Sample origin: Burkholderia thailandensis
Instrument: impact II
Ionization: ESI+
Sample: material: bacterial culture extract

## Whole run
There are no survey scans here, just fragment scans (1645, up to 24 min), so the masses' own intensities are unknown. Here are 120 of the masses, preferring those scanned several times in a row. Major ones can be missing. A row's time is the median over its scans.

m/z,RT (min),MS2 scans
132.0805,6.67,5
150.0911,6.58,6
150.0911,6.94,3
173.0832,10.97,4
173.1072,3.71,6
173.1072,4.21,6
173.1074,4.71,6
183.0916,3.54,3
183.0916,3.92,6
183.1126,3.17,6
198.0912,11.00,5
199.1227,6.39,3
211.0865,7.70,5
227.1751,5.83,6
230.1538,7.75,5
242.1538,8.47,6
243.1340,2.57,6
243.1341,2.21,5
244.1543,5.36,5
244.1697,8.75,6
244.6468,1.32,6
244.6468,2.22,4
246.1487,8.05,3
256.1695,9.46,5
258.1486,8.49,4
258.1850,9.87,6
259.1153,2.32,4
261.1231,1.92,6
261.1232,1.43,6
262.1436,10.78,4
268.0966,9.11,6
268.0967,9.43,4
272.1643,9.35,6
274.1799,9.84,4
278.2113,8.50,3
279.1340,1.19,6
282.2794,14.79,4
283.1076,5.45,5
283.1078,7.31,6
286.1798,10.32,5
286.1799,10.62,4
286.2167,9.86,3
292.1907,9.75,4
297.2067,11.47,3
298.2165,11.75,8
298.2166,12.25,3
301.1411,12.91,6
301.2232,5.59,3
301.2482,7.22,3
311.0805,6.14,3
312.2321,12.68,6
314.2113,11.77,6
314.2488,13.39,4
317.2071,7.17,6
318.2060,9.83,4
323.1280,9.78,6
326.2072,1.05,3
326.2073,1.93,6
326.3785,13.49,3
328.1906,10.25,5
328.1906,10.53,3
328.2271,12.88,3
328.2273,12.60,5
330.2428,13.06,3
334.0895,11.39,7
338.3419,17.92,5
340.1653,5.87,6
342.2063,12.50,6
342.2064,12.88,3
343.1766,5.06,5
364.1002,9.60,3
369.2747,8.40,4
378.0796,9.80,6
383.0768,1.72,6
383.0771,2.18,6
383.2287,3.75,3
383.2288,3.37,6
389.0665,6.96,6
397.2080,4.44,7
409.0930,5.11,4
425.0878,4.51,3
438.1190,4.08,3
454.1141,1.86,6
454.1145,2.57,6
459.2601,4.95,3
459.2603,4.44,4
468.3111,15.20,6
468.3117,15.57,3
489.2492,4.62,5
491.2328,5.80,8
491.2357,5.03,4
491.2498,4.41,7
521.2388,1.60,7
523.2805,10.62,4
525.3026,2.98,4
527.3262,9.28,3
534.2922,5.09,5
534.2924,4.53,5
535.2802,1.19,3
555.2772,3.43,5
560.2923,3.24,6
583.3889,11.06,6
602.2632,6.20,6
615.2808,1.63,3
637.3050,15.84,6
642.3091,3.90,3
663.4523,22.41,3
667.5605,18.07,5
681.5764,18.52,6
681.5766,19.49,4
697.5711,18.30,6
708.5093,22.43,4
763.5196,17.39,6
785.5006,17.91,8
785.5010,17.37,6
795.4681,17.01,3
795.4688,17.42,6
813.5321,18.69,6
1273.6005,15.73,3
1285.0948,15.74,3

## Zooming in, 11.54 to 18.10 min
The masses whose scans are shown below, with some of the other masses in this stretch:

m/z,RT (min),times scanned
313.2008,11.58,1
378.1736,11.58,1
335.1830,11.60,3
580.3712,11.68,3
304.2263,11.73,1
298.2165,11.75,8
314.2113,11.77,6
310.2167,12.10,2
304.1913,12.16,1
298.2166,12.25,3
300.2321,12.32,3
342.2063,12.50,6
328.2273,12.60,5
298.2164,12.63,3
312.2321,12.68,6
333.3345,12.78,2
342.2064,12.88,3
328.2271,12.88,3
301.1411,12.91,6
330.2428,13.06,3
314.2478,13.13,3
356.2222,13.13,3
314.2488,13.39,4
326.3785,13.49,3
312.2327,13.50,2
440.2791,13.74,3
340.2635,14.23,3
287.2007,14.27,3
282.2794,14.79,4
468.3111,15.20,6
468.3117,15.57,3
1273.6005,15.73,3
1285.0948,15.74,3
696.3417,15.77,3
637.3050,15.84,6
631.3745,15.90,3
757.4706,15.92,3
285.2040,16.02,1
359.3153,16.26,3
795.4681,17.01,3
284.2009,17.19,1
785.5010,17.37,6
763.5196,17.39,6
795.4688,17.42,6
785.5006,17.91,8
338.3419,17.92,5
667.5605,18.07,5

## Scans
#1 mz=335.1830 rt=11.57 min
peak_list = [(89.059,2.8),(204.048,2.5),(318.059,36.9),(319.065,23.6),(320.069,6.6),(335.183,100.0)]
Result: Tentative composition C17H28NaO5+. This ion alone may not settle the call.

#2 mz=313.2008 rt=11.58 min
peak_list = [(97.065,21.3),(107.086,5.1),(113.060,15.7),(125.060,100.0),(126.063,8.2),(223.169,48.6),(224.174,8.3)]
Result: Likely formula C17H28O5 ([M+H]+, ion C17H29O5+).
Peaks:
  223.169 C14H23O2+ (loss of C3H6O3)
  125.060 C7H9O2+ (loss of C10H20O3)
  113.060 C6H9O2+
  107.086 C8H11+
  97.065 C6H9O+

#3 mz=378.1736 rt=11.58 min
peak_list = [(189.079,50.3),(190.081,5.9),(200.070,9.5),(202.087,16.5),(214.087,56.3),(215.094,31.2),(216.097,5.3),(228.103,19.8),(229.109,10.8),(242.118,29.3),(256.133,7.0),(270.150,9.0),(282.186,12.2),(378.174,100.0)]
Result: Ranked ion formulas (unconfirmed): C20H28NO4S+, score 0.23.

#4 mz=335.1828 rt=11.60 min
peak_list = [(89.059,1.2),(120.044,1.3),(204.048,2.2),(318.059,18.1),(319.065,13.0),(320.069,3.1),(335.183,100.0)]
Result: Comes out with scan 2, and the two masses fit one molecule, C17H28O5, as [M+H]+ there and [M+Na]+ here. The ion is then C17H28NaO5+.

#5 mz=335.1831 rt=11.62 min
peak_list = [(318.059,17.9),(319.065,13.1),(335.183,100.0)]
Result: Appears at about the same time as scan 2, and the two masses fit one molecule, C17H28O5, as [M+H]+ there and [M+Na]+ here. That would make the ion C17H28NaO5+.

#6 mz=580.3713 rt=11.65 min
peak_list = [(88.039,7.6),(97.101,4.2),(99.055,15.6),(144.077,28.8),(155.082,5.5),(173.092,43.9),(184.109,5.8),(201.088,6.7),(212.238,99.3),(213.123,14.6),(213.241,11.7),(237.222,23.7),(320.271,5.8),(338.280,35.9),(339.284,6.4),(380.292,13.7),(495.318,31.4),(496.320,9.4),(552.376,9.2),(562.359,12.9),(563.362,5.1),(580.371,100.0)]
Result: Fragments with one fitting formula: 173.092 C7H13N2O3+, 155.082 C7H11N2O2+, 144.077 C5H10N3O2+, 99.055 C4H7N2O+, 88.039 C3H6NO2+. Ranked ion formulas (unconfirmed): C30H46N9O3+, score 0.08.

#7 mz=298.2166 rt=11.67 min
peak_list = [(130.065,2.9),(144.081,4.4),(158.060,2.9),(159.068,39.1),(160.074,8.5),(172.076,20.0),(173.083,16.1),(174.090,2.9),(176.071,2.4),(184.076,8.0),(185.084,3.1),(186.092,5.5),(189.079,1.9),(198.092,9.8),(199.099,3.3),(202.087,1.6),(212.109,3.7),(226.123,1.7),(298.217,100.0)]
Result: Tentatively CCCCCCCCC=CCc1cc(=O)c2ccccc2[nH]1 or a related isomer (C20H27NO, [M+H]+). Likely class: Quinolines and derivatives.
Peaks:
  298.217 precursor
  226.123 C15H16NO+ (loss of C5H12)
  198.092 C13H12NO+ (loss of C7H16)
  186.092 C12H12NO+ (loss of C8H16)
  184.076 C12H10NO+ (loss of C8H18)
  173.083 C11H11NO+•
  172.076 C11H10NO+ (loss of C9H18)
  159.068 C10H9NO+•
  158.060 C10H8NO+ (loss of C10H20)
  144.081 C10H10N+ (loss of C10H18O)
  130.065 C9H8N+ (loss of C11H20O)

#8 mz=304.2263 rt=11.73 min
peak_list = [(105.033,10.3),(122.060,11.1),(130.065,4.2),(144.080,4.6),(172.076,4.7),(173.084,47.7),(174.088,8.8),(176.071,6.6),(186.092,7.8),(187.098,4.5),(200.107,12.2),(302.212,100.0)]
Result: Tentative composition C19H30NO2+.

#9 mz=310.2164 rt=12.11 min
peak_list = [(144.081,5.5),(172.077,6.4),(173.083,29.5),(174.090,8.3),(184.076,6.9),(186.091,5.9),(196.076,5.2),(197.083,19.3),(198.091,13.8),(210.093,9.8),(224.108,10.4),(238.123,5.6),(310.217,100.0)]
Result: Likely formula C21H27NO ([M+H]+, ion C21H28NO+). Likely class: Quinolines and derivatives.
Peaks:
  310.217 precursor
  238.123 C16H16NO+ (loss of C5H12)
  224.108 C15H14NO+ (loss of C6H14)
  198.091 C13H12NO+ (loss of C8H16)
  197.083 C13H11NO+•
  196.076 C13H10NO+ (loss of C8H18)
  186.091 C12H12NO+ (loss of C9H16)
  184.076 C12H10NO+ (loss of C9H18)
  173.083 C11H11NO+•
  172.077 C11H10NO+ (loss of C10H18)
  144.081 C10H10N+ (loss of C11H18O)
Chance of each structure for C21H27NO [M+H]+:
  CCCCCCC=CC=CCc1[nH]c2ccccc2c(=O)c1C (in silico) 10%
  CCCCCCCC=CC=Cc1cc(=O)c2ccccc2n1C (in silico) 7%
  not listed 83%

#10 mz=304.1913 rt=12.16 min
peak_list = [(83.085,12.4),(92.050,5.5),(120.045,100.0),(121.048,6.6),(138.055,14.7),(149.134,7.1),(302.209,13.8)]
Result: Tentative composition C18H26NO3+.
Peaks:
  138.055 C7H8NO2+ (loss of C11H18O)
  120.045 C7H6NO+ (loss of C11H20O2)
  92.050 C6H6N+
  83.085 C6H11+

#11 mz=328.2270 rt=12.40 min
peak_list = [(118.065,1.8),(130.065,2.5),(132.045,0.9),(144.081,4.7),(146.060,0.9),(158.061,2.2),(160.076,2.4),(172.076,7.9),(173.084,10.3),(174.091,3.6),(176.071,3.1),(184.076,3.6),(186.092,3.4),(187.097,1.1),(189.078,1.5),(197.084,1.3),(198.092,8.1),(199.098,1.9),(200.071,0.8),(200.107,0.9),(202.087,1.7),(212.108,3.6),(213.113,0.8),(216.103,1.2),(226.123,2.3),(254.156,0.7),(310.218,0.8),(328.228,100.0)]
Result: Fragments with one fitting formula: 144.081 C10H10N+, 130.065 C9H8N+, 118.065 C8H8N+. Possible markers: 130.065 (indole methylene).

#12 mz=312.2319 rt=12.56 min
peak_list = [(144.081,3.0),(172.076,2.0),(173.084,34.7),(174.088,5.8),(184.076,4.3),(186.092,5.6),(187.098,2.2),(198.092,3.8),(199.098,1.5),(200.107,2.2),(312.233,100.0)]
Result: Tentatively CCCCCCCCC=CCc1[nH]c2ccccc2c(=O)c1C or a related isomer (C21H29NO, [M+H]+). Likely class: Quinolines and derivatives.
Peaks:
  312.233 precursor
  200.107 C13H14NO+ (loss of C8H16)
  198.092 C13H12NO+ (loss of C8H18)
  186.092 C12H12NO+ (loss of C9H18)
  184.076 C12H10NO+ (loss of C9H20)
  173.084 C11H11NO+•
  172.076 C11H10NO+ (loss of C10H20)
  144.081 C10H10N+ (loss of C11H20O)

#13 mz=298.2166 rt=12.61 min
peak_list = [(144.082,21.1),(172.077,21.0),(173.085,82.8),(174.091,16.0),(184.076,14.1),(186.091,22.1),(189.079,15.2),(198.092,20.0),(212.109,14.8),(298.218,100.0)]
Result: Ion formula C20H28NO+; adduct and structure open. This scan alone may not settle the call.

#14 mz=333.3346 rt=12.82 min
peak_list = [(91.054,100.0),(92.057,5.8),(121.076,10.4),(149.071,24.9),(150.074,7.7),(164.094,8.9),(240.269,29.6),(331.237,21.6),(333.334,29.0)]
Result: Likely Benzyl-dimethyl-tetradecylammonium, CCCCCCCCCCCCCC[N+](C)(C)Cc1ccccc1 or a close isomer (C23H42N, [M]+). What was isolated is the M+1 isotope of that ion.

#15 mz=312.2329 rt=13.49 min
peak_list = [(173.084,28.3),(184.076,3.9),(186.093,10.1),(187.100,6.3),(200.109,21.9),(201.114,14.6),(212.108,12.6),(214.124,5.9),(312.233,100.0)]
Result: Likely formula C21H29NO ([M+H]+, ion C21H30NO+). Likely class: Quinolines and derivatives.
Peaks:
  312.233 precursor
  214.124 C14H16NO+ (loss of C7H14)
  212.108 C14H14NO+ (loss of C7H16)
  201.114 C13H15NO+•
  187.100 C12H13NO+•
  184.076 C12H10NO+ (loss of C9H20)
  173.084 C11H11NO+•

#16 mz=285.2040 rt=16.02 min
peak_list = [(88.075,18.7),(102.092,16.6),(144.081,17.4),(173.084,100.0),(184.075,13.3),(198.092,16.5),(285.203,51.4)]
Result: Tentative composition C19H26NO+. What was isolated is the M+1 isotope of that ion.

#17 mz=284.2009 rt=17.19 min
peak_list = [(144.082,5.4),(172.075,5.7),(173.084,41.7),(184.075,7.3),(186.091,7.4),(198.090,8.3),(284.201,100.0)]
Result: [M+H]+ of C19H25NO; best candidate, uncertain: 3-methyl-2-[(E)-non-2-enyl]-1H-quinolin-4-one, CCCCCCC=CCc1[nH]c2ccccc2c(=O)c1C. Likely class: Quinolines and derivatives.
Peaks:
  284.201 precursor
  186.091 C12H12NO+ (loss of C7H14)
  184.075 C12H10NO+ (loss of C7H16)
  173.084 C11H11NO+•
  172.075 C11H10NO+ (loss of C8H16)
Chance of each structure for C19H25NO [M+H]+:
  3-methyl-2-[(E)-non-2-enyl]-1H-quinolin-4-one, CCCCCCC=CCc1[nH]c2ccccc2c(=O)c1C 60%
  2-methyl-3-[(Z)-non-2-enyl]-1H-quinolin-4-one, CCCCCCC=CCc1c(C)[nH]c2ccccc2c1=O 6%
  not listed 34%

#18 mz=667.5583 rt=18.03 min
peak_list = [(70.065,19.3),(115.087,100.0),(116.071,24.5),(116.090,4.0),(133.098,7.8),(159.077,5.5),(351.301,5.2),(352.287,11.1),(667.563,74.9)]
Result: Likely formula C39H74N2O6 ([M+H]+, ion C39H75N2O6+). Likely class: Carboxylic acids and derivatives.
Peaks:
  667.563 precursor
  352.287 C24H36N2+•
  351.301 C21H39N2O2+
  159.077 C6H11N2O3+
  133.098 C5H13N2O2+
  116.071 C5H10NO2+
  115.087 C5H11N2O+
  70.065 C4H8N+
Chance of each structure for C39H74N2O6 [M+H]+:
  CCCCCCC=CCCCCCCCC(O)CC(=O)OC(CCCCCCCCCCCCC)CC(=O)NC(CCCN)C(=O)O (in silico) 11%
  not listed 89%

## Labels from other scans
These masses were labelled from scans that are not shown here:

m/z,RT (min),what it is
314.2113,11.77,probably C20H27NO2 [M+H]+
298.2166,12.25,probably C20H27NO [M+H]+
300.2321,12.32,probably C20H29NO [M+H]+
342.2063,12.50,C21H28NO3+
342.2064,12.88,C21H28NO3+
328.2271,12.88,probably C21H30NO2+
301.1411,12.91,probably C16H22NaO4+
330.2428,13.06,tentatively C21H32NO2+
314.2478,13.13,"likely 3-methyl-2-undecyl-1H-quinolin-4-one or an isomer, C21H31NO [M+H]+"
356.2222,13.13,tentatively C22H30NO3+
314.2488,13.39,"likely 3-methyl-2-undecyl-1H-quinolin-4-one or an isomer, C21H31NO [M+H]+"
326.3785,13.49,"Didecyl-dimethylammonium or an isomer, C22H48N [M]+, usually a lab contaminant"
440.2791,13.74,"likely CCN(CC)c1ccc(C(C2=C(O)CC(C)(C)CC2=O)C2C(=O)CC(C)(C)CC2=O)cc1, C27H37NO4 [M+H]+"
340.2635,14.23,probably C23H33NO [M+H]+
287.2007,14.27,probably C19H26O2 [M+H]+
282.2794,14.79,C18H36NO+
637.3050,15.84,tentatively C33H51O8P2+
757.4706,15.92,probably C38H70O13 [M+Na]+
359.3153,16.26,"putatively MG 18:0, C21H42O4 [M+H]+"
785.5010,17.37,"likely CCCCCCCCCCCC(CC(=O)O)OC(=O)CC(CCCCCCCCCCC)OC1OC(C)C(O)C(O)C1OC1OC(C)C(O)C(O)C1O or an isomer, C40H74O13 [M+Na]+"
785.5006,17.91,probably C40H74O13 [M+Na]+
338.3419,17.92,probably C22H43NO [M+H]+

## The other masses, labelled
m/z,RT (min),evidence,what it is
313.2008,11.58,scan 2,probably C17H28O5 [M+H]+
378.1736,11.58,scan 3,unassigned
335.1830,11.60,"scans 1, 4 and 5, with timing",probably [M+Na]+ of the molecule that gives 313.2008 (C17H28O5)
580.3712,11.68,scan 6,unassigned
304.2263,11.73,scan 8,tentatively C19H30NO2+
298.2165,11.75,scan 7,"tentatively CCCCCCCCC=CCc1cc(=O)c2ccccc2[nH]1 or an isomer, C20H27NO [M+H]+"
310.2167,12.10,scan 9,probably C21H27NO [M+H]+
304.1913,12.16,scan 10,tentatively C18H26NO3+
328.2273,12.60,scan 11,unassigned
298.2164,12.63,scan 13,probably C20H28NO+
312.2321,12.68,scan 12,"tentatively CCCCCCCCC=CCc1[nH]c2ccccc2c(=O)c1C or an isomer, C21H29NO [M+H]+"
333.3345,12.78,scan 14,perhaps an isotope peak of C23H42N+
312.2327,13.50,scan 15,probably C21H29NO [M+H]+
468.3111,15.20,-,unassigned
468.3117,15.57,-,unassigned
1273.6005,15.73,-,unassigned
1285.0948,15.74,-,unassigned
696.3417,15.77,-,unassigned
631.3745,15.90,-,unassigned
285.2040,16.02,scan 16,perhaps an isotope peak of C19H26NO+
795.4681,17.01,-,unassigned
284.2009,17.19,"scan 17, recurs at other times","tentatively 3-methyl-2-[(E)-non-2-enyl]-1H-quinolin-4-one, C19H25NO [M+H]+ (perhaps background, or a peak's tail)"
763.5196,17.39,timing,probably [M+H]+ of the molecule that gives 785.5010 (C40H74O13)
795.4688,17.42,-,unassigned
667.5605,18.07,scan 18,probably C39H74N2O6 [M+H]+

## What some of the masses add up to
- At 11.58 min, 2 masses probably come from one molecule, C17H28O5: 313.2008 [M+H]+ and 335.1830 [M+Na]+.
- At 17.37 min, 2 masses probably come from one molecule, likely CCCCCCCCCCCC(CC(=O)O)OC(=O)CC(CCCCCCCCCCC)OC1OC(C)C(O)C(O)C1OC1OC(C)C(O)C(O)C1O or an isomer (C40H74O13): 785.5010 [M+Na]+ and 763.5196 [M+H]+.